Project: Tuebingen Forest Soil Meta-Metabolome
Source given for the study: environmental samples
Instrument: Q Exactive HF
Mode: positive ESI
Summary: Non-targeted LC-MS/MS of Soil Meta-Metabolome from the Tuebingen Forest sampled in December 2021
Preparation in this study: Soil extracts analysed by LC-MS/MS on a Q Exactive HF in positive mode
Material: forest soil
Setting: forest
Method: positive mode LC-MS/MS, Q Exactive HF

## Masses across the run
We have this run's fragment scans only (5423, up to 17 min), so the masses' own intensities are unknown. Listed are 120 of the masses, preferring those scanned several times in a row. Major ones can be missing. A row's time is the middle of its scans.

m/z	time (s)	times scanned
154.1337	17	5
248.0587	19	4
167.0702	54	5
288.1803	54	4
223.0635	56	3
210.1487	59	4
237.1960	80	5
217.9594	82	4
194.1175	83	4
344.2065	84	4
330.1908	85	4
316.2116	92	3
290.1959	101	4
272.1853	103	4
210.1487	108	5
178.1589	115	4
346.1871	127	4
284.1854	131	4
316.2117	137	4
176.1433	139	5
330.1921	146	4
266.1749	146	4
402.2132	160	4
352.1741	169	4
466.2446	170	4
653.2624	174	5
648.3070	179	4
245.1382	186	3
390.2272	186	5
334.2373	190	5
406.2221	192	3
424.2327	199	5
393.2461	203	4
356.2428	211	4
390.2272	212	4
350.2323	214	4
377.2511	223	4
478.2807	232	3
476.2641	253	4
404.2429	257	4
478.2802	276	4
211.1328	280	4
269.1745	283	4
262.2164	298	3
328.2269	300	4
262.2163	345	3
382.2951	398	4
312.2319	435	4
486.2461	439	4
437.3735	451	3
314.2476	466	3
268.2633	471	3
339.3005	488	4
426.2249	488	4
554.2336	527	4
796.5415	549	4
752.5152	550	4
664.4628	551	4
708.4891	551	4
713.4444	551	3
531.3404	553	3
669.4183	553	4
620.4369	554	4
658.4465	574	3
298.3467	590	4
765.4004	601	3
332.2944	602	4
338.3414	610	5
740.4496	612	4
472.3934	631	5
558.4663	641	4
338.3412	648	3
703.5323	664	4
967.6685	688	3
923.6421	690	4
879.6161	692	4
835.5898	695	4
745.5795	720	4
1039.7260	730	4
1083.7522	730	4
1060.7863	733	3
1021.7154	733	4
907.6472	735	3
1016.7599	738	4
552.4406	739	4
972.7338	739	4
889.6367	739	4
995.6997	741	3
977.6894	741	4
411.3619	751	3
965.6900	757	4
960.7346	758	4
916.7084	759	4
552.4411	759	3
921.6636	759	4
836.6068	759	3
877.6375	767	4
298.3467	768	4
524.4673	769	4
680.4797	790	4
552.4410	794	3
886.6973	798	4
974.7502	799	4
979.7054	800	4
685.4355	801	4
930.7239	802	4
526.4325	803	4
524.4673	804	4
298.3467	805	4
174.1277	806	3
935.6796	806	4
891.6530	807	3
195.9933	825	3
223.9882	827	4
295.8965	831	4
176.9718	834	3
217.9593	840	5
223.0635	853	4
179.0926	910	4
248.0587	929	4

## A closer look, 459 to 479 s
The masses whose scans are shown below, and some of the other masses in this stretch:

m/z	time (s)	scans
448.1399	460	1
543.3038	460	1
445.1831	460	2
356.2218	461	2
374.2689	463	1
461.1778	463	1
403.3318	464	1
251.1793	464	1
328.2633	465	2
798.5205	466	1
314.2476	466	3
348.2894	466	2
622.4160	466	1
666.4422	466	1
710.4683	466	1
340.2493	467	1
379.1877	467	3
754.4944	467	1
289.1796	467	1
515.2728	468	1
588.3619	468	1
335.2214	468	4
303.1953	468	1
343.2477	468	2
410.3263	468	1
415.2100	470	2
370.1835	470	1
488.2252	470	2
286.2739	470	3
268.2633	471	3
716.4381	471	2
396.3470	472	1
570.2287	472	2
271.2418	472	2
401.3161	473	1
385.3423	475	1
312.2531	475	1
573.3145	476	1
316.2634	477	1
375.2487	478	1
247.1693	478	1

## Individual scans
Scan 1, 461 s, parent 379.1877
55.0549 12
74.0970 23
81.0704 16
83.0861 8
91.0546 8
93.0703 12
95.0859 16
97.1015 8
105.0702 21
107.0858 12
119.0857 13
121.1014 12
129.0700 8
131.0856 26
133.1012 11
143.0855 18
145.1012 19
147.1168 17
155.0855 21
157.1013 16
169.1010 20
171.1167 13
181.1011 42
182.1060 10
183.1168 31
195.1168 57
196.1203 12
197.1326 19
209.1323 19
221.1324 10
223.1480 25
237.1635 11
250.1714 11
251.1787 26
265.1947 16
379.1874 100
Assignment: The ion is C22H28NaO4+. This ion alone may not settle the call. Confidence 0.97.
Fragment ions:
- 55.0549: C4H7+
- 81.0704: C6H9+
- 83.0861: C6H11+
- 91.0546: C7H7+
- 93.0703: C7H9+
- 95.0859: C7H11+
- 97.1015: C7H13+
- 105.0702: C8H9+
- 107.0858: C8H11+
- 119.0857: C9H11+
- 129.0700: C10H9+
- 143.0855: C11H11+
- 155.0855: C12H11+
- 169.1010: C13H13+
- 181.1011: C14H13+
- 183.1168: C14H15+
- 195.1168: C15H15+
- 197.1326: C15H17+
- 209.1323: C16H17+
- 221.1324: C17H17+
- 223.1480: C17H19+
- 237.1635: C18H21+
- 250.1714: C19H22+•
- 265.1947: C20H25+
- 379.1874: C22H28NaO4+ (precursor)

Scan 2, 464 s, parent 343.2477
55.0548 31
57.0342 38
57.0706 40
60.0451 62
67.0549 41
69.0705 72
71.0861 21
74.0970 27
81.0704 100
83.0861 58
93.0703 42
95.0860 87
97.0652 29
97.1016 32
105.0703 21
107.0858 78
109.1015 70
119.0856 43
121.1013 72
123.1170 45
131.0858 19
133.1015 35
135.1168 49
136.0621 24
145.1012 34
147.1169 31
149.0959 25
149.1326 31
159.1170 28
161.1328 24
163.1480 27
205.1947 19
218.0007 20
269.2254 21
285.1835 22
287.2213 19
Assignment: Likely formula C19H34O5 ([M+H]+, ion C19H35O5+). Confidence 0.81.
Fragment ions:
- 55.0548: C4H7+
- 57.0342: C3H5O+
- 57.0706: C4H9+
- 67.0549: C5H7+
- 69.0705: C5H9+
- 71.0861: C5H11+
- 81.0704: C6H9+
- 83.0861: C6H11+
- 93.0703: C7H9+
- 95.0860: C7H11+
- 97.0652: C6H9O+
- 97.1016: C7H13+
- 105.0703: C8H9+
- 107.0858: C8H11+
- 109.1015: C8H13+
- 119.0856: C9H11+
- 149.0959: C10H13O+
- 149.1326: C11H17+
- 161.1328: C12H17+
- 163.1480: C12H19+
- 205.1947: C15H25+
- 287.2213: C16H31O4+ loss of C3H4O

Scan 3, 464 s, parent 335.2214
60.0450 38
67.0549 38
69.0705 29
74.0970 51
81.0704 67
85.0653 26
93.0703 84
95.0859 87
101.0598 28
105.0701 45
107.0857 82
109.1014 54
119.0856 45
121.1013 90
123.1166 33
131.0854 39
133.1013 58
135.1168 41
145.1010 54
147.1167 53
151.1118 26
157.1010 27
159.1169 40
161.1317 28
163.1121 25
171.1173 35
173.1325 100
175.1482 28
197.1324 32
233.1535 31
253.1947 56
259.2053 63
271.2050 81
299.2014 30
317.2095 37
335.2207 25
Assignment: Likely formula C20H30O4 ([M+H]+, ion C20H31O4+). Confidence 0.84.
Fragment ions:
- 67.0549: C5H7+
- 69.0705: C5H9+
- 81.0704: C6H9+
- 85.0653: C5H9O+
- 93.0703: C7H9+
- 95.0859: C7H11+
- 101.0598: C5H9O2+
- 105.0701: C8H9+
- 107.0857: C8H11+
- 109.1014: C8H13+
- 119.0856: C9H11+
- 151.1118: C10H15O+
- 161.1317: C12H17+
- 163.1121: C11H15O+
- 175.1482: C13H19+
- 233.1535: C15H21O2+
- 253.1947: C19H25+
- 259.2053: C18H27O+ loss of C2H4O3
- 271.2050: C19H27O+ loss of CH2O2 + H2O
- 299.2014: C20H27O2+ loss of 2 H2O
- 335.2207: C20H31O4+ (precursor)
Candidates for C20H30O4 [M+H]+, with the chance of each:
- Agathic acid, C=C1CCC2C(C)(C(=O)O)CCCC2(C)C1CCC(C)=CC(=O)O, p=7%
- CC1(C(=O)O)CCCC2(C)C3CCC4CC3(CCC12)CC4C(=O)O, p=6%
- CC1(C(=O)O)CCCC2(C)C3=CCC4CC3(CCC12)CC4(O)CO, p=6%
- not listed, p=81%

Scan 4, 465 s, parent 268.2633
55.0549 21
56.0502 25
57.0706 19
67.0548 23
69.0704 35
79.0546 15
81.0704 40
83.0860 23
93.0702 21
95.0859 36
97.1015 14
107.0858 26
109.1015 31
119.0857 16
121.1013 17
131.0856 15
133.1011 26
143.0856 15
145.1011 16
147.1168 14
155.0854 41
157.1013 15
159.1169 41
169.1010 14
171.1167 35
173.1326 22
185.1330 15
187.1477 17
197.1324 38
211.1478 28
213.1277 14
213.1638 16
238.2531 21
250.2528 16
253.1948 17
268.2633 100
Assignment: Likely formula C17H33NO ([M+H]+, ion C17H34NO+). This scan alone may not settle the call. Confidence 0.72.
Fragment ions:
- 55.0549: C4H7+
- 56.0502: C3H6N+
- 57.0706: C4H9+
- 67.0548: C5H7+
- 69.0704: C5H9+
- 79.0546: C6H7+
- 81.0704: C6H9+
- 83.0860: C6H11+
- 93.0702: C7H9+
- 95.0859: C7H11+
- 97.1015: C7H13+
- 107.0858: C8H11+
- 109.1015: C8H13+
- 119.0857: C9H11+
- 238.2531: C16H32N+ loss of CH2O
- 250.2528: C17H32N+ loss of H2O
- 268.2633: C17H34NO+ (precursor)

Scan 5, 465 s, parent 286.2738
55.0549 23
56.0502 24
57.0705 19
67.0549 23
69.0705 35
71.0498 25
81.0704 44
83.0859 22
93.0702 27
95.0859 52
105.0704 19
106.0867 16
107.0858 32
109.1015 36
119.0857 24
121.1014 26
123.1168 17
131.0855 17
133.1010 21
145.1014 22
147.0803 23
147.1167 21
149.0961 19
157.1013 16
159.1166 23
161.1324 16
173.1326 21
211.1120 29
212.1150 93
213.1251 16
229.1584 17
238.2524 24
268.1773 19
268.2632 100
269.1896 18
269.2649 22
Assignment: The ion is C17H36NO2+. Confidence 0.98.
Fragment ions:
- 55.0549: C4H7+
- 57.0705: C4H9+
- 67.0549: C5H7+
- 69.0705: C5H9+
- 71.0498: C4H7O+
- 81.0704: C6H9+
- 83.0859: C6H11+
- 93.0702: C7H9+
- 95.0859: C7H11+
- 105.0704: C8H9+
- 107.0858: C8H11+
- 109.1015: C8H13+
- 119.0857: C9H11+
- 238.2524: C16H32N+ loss of CH4O2
- 268.2632: C17H34NO+ loss of H2O

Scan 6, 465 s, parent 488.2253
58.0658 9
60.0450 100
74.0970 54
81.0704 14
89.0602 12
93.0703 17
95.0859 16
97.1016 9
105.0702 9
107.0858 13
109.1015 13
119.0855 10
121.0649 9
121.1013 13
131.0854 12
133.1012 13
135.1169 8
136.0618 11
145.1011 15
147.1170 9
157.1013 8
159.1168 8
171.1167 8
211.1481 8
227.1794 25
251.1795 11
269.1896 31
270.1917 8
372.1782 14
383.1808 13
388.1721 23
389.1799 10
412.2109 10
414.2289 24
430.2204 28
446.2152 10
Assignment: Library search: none. No confident formula. Small ions: 121.0649 C8H9O+, 119.0855 C9H11+, 109.1015 C8H13+, 107.0858 C8H11+, 105.0702 C8H9+, 97.1016 C7H13+, 95.0859 C7H11+, 93.0703 C7H9+, 89.0602 C4H9O2+, 81.0704 C6H9+, 74.0970 C4H12N+.

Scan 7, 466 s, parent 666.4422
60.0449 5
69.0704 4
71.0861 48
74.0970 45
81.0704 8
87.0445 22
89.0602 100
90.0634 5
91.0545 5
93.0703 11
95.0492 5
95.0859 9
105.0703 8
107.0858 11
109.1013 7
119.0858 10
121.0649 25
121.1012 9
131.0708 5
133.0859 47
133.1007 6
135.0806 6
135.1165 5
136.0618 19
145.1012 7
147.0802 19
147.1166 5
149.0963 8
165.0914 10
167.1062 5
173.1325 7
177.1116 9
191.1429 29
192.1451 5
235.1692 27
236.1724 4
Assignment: The ion is C33H64NO12+. Confidence 0.99.
Fragment ions:
- 69.0704: C5H9+
- 71.0861: C5H11+
- 81.0704: C6H9+
- 87.0445: C4H7O2+
- 89.0602: C4H9O2+
- 91.0545: C7H7+
- 93.0703: C7H9+
- 95.0492: C6H7O+
- 95.0859: C7H11+
- 105.0703: C8H9+
- 107.0858: C8H11+
- 109.1013: C8H13+
- 119.0858: C9H11+
- 121.0649: C8H9O+
- 131.0708: C6H11O3+
- 135.0806: C9H11O+
- 147.0802: C10H11O+
- 149.0963: C10H13O+
- 165.0914: C10H13O2+
- 167.1062: C10H15O2+
- 177.1116: C8H17O4+
- 191.1429: C13H19O+
- 235.1692: C15H23O2+

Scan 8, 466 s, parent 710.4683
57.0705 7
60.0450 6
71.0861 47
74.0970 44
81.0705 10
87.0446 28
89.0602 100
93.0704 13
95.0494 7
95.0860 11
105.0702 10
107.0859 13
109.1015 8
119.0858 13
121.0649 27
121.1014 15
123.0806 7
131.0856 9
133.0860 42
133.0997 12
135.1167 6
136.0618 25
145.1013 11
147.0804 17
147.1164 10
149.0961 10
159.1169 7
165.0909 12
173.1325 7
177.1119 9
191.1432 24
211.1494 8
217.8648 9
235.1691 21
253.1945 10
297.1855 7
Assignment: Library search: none. No confident formula. Small ions: 149.0961 C10H13O+, 123.0806 C8H11O+, 121.0649 C8H9O+, 119.0858 C9H11+, 109.1015 C8H13+, 107.0859 C8H11+, 105.0702 C8H9+, 95.0860 C7H11+, 95.0494 C6H7O+, 93.0704 C7H9+, 89.0602 C4H9O2+, 87.0446 C4H7O2+. Often a marker: 89.0602 (polyethylene glycol unit); isomers are possible.

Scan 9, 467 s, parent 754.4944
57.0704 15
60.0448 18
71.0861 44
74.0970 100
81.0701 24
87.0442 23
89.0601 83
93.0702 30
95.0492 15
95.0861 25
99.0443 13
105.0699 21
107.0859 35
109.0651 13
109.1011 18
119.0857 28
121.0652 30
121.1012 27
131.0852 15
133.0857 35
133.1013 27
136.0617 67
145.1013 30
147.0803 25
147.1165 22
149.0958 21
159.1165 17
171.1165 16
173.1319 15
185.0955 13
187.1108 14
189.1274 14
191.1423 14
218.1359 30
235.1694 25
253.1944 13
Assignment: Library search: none. No confident formula. Small ions: 147.0803 C10H11O+, 121.0652 C8H9O+, 119.0857 C9H11+, 109.1011 C8H13+, 109.0651 C7H9O+, 107.0859 C8H11+, 105.0699 C8H9+, 99.0443 C5H7O2+, 95.0861 C7H11+, 95.0492 C6H7O+, 93.0702 C7H9+, 89.0601 C4H9O2+, 87.0442 C4H7O2+, 81.0701 C6H9+, 74.0970 C4H12N+, 71.0861 C5H11+, 60.0448 C2H6NO+. Often a marker: 89.0601 (polyethylene glycol unit); isomers are possible.

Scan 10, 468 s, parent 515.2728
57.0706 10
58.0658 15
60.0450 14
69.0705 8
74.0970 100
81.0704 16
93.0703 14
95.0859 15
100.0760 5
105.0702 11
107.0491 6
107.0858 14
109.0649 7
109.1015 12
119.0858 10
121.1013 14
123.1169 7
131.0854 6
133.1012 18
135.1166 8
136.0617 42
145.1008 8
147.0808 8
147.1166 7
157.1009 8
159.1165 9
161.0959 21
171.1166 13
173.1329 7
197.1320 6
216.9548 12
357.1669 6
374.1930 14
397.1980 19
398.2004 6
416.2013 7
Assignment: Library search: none. No confident formula. Small ions: 161.0959 C11H13O+, 119.0858 C9H11+, 109.1015 C8H13+, 109.0649 C7H9O+, 107.0858 C8H11+, 107.0491 C7H7O+, 105.0702 C8H9+, 100.0760 C5H10NO+, 95.0859 C7H11+, 93.0703 C7H9+, 81.0704 C6H9+, 74.0970 C4H12N+.

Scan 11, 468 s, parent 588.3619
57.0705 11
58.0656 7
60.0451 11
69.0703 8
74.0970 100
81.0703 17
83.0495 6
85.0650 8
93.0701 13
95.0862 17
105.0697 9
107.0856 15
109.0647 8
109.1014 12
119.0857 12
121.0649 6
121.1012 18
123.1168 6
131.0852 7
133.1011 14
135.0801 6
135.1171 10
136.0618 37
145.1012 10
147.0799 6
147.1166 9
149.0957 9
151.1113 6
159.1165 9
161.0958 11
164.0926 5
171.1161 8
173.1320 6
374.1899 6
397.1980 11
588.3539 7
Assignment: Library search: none. No confident formula. Small ions: 121.0649 C8H9O+, 119.0857 C9H11+, 109.1014 C8H13+, 109.0647 C7H9O+, 107.0856 C8H11+, 105.0697 C8H9+, 93.0701 C7H9+, 85.0650 C5H9O+, 83.0495 C5H7O+, 81.0703 C6H9+, 69.0703 C5H9+, 58.0656 C3H8N+.

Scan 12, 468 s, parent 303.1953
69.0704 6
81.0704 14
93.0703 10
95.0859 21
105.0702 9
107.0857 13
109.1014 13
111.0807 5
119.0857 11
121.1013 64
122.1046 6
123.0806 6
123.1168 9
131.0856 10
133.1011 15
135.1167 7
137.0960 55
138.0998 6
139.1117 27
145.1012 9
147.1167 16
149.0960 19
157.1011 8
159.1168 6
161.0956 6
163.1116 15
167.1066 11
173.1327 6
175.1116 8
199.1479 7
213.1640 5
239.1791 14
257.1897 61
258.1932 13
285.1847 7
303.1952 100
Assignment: Likely formula C19H26O3 ([M+H]+, ion C19H27O3+). Confidence 0.81.
Fragment ions:
- 69.0704: C5H9+
- 81.0704: C6H9+
- 93.0703: C7H9+
- 95.0859: C7H11+
- 105.0702: C8H9+
- 107.0857: C8H11+
- 109.1014: C8H13+
- 111.0807: C7H11O+
- 119.0857: C9H11+
- 123.0806: C8H11O+
- 137.0960: C9H13O+
- 139.1117: C9H15O+
- 149.0960: C10H13O+
- 161.0956: C11H13O+
- 163.1116: C11H15O+
- 167.1066: C10H15O2+
- 175.1116: C12H15O+
- 199.1479: C15H19+
- 213.1640: C16H21+ loss of C3H6O3
- 239.1791: C18H23+ loss of CH2O2 + H2O
- 257.1897: C18H25O+ loss of CH2O2
- 285.1847: C19H25O2+ loss of H2O
- 303.1952: C19H27O3+ (precursor)
Candidates for C19H26O3 [M+H]+, with the chance of each:
- CC1(C(=O)O)CCCC2(C)C3=CCC4CC3(CCC12)CC4=O, p=14%
- CC12CCCC3(COC1=O)C1CCC4CC1(CCC23)CC4=O, p=10%
- CC12CCCC3(OC1=O)C2CCC12CC(=O)C(CCC13C)C2, p=5%
- not listed, p=71%

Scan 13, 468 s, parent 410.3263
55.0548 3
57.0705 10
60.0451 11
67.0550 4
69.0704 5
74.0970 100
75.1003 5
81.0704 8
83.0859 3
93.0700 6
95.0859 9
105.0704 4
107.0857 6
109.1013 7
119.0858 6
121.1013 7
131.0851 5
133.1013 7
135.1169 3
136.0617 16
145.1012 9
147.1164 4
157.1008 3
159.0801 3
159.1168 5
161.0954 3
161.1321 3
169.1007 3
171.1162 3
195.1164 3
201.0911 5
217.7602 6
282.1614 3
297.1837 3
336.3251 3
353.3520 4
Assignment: The ion is C24H44NO4+. Confidence 0.97.
Fragment ions:
- 57.0705: C4H9+
- 67.0550: C5H7+
- 69.0704: C5H9+
- 81.0704: C6H9+
- 93.0700: C7H9+
- 95.0859: C7H11+
- 105.0704: C8H9+
- 107.0857: C8H11+
- 109.1013: C8H13+
- 119.0858: C9H11+
- 201.0911: C13H13O2+

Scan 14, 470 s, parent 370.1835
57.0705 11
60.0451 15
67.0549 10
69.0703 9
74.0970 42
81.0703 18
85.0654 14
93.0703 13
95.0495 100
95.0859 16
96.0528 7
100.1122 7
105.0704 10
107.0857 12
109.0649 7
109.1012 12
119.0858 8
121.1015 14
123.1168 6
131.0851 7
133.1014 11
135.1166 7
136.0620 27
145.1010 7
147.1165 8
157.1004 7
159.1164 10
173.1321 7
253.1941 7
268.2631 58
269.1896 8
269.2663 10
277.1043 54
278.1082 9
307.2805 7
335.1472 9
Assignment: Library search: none. No confident formula. Small ions: 119.0858 C9H11+, 109.1012 C8H13+, 109.0649 C7H9O+, 107.0857 C8H11+, 105.0704 C8H9+, 100.1122 C6H14N+, 95.0859 C7H11+, 95.0495 C6H7O+, 93.0703 C7H9+, 81.0703 C6H9+, 69.0703 C5H9+.

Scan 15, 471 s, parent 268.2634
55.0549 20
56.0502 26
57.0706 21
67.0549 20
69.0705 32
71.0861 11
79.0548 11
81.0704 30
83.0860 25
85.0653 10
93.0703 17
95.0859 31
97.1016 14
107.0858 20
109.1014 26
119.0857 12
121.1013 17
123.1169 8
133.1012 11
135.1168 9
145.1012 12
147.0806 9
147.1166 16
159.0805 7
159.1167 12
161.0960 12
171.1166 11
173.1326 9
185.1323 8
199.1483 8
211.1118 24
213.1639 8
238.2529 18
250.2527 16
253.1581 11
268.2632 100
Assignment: The ion is C17H34NO+. Confidence 0.97.
Fragment ions:
- 55.0549: C4H7+
- 56.0502: C3H6N+
- 57.0706: C4H9+
- 67.0549: C5H7+
- 69.0705: C5H9+
- 71.0861: C5H11+
- 79.0548: C6H7+
- 81.0704: C6H9+
- 83.0860: C6H11+
- 85.0653: C5H9O+
- 93.0703: C7H9+
- 95.0859: C7H11+
- 97.1016: C7H13+
- 107.0858: C8H11+
- 109.1014: C8H13+
- 119.0857: C9H11+
- 238.2529: C16H32N+ loss of CH2O
- 250.2527: C17H32N+ loss of H2O
- 268.2632: C17H34NO+ (precursor)

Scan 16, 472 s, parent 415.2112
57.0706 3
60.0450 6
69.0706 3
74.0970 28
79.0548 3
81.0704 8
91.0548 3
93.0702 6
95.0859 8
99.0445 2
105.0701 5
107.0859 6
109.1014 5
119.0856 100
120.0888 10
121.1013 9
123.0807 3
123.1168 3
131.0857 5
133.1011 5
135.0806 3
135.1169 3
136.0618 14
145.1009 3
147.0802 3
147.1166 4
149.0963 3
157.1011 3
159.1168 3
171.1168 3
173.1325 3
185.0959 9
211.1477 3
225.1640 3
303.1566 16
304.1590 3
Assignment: The ion is C24H31O6+. Confidence 0.97.
Fragment ions:
- 81.0704: C6H9+
- 93.0702: C7H9+
- 95.0859: C7H11+
- 105.0701: C8H9+
- 107.0859: C8H11+
- 109.1014: C8H13+
- 119.0856: C9H11+
- 185.0959: C13H13O+

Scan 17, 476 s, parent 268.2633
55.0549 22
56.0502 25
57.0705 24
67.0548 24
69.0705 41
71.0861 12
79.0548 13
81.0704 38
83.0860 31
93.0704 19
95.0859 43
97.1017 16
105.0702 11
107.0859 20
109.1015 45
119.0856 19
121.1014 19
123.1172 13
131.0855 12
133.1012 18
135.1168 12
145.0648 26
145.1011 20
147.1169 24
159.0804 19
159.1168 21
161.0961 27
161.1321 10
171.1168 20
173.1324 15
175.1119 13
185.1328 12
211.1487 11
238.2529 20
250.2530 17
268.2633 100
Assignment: Best ion formula, uncertain: C17H34NO+. Confidence 0.79.
Fragment ions:
- 55.0549: C4H7+
- 56.0502: C3H6N+
- 57.0705: C4H9+
- 67.0548: C5H7+
- 69.0705: C5H9+
- 71.0861: C5H11+
- 79.0548: C6H7+
- 81.0704: C6H9+
- 83.0860: C6H11+
- 93.0704: C7H9+
- 95.0859: C7H11+
- 97.1017: C7H13+
- 105.0702: C8H9+
- 107.0859: C8H11+
- 109.1015: C8H13+
- 119.0856: C9H11+
- 238.2529: C16H32N+ loss of CH2O
- 250.2530: C17H32N+ loss of H2O
- 268.2633: C17H34NO+ (precursor)

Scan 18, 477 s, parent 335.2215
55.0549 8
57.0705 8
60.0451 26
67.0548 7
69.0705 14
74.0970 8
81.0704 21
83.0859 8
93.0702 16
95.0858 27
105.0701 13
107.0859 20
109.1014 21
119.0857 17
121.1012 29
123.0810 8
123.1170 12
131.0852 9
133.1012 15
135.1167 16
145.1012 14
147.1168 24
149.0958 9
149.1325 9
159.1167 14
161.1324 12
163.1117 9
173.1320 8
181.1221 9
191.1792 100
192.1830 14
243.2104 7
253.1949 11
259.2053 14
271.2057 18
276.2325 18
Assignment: Likely formula C20H30O4 ([M+H]+, ion C20H31O4+). Confidence 0.80.
Fragment ions:
- 55.0549: C4H7+
- 57.0705: C4H9+
- 67.0548: C5H7+
- 69.0705: C5H9+
- 81.0704: C6H9+
- 83.0859: C6H11+
- 93.0702: C7H9+
- 95.0858: C7H11+
- 105.0701: C8H9+
- 107.0859: C8H11+
- 109.1014: C8H13+
- 119.0857: C9H11+
- 123.0810: C8H11O+
- 149.0958: C10H13O+
- 149.1325: C11H17+
- 161.1324: C12H17+
- 163.1117: C11H15O+
- 181.1221: C11H17O2+
- 191.1792: C14H23+
- 243.2104: C18H27+ loss of C2H4O4
- 253.1949: C19H25+
- 259.2053: C18H27O+ loss of C2H4O3
- 271.2057: C19H27O+ loss of CH2O2 + H2O

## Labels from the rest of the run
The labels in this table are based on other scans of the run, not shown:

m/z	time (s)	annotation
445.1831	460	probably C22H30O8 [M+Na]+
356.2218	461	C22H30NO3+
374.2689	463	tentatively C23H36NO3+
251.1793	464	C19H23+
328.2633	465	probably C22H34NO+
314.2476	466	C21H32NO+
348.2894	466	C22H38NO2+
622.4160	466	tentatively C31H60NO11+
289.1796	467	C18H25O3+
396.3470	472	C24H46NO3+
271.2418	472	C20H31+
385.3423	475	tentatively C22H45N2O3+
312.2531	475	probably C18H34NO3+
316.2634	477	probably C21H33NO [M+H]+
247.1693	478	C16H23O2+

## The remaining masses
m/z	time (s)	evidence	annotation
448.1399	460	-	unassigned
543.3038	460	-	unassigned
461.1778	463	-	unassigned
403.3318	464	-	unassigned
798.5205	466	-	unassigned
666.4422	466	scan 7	C33H64NO12+
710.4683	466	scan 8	unassigned
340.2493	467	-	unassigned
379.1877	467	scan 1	probably C22H28NaO4+
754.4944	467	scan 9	unassigned
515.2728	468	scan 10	unassigned
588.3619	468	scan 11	unassigned
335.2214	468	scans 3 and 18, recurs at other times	probably C20H30O4 [M+H]+ (perhaps background, or a peak's tail)
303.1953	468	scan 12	probably C19H26O3 [M+H]+
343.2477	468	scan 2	probably C19H34O5 [M+H]+
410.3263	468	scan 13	C24H44NO4+
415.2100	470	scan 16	C24H31O6+
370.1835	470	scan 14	unassigned
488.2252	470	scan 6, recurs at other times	unassigned (perhaps background, or a peak's tail)
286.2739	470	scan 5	C17H36NO2+
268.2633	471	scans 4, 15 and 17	probably C17H33NO [M+H]+
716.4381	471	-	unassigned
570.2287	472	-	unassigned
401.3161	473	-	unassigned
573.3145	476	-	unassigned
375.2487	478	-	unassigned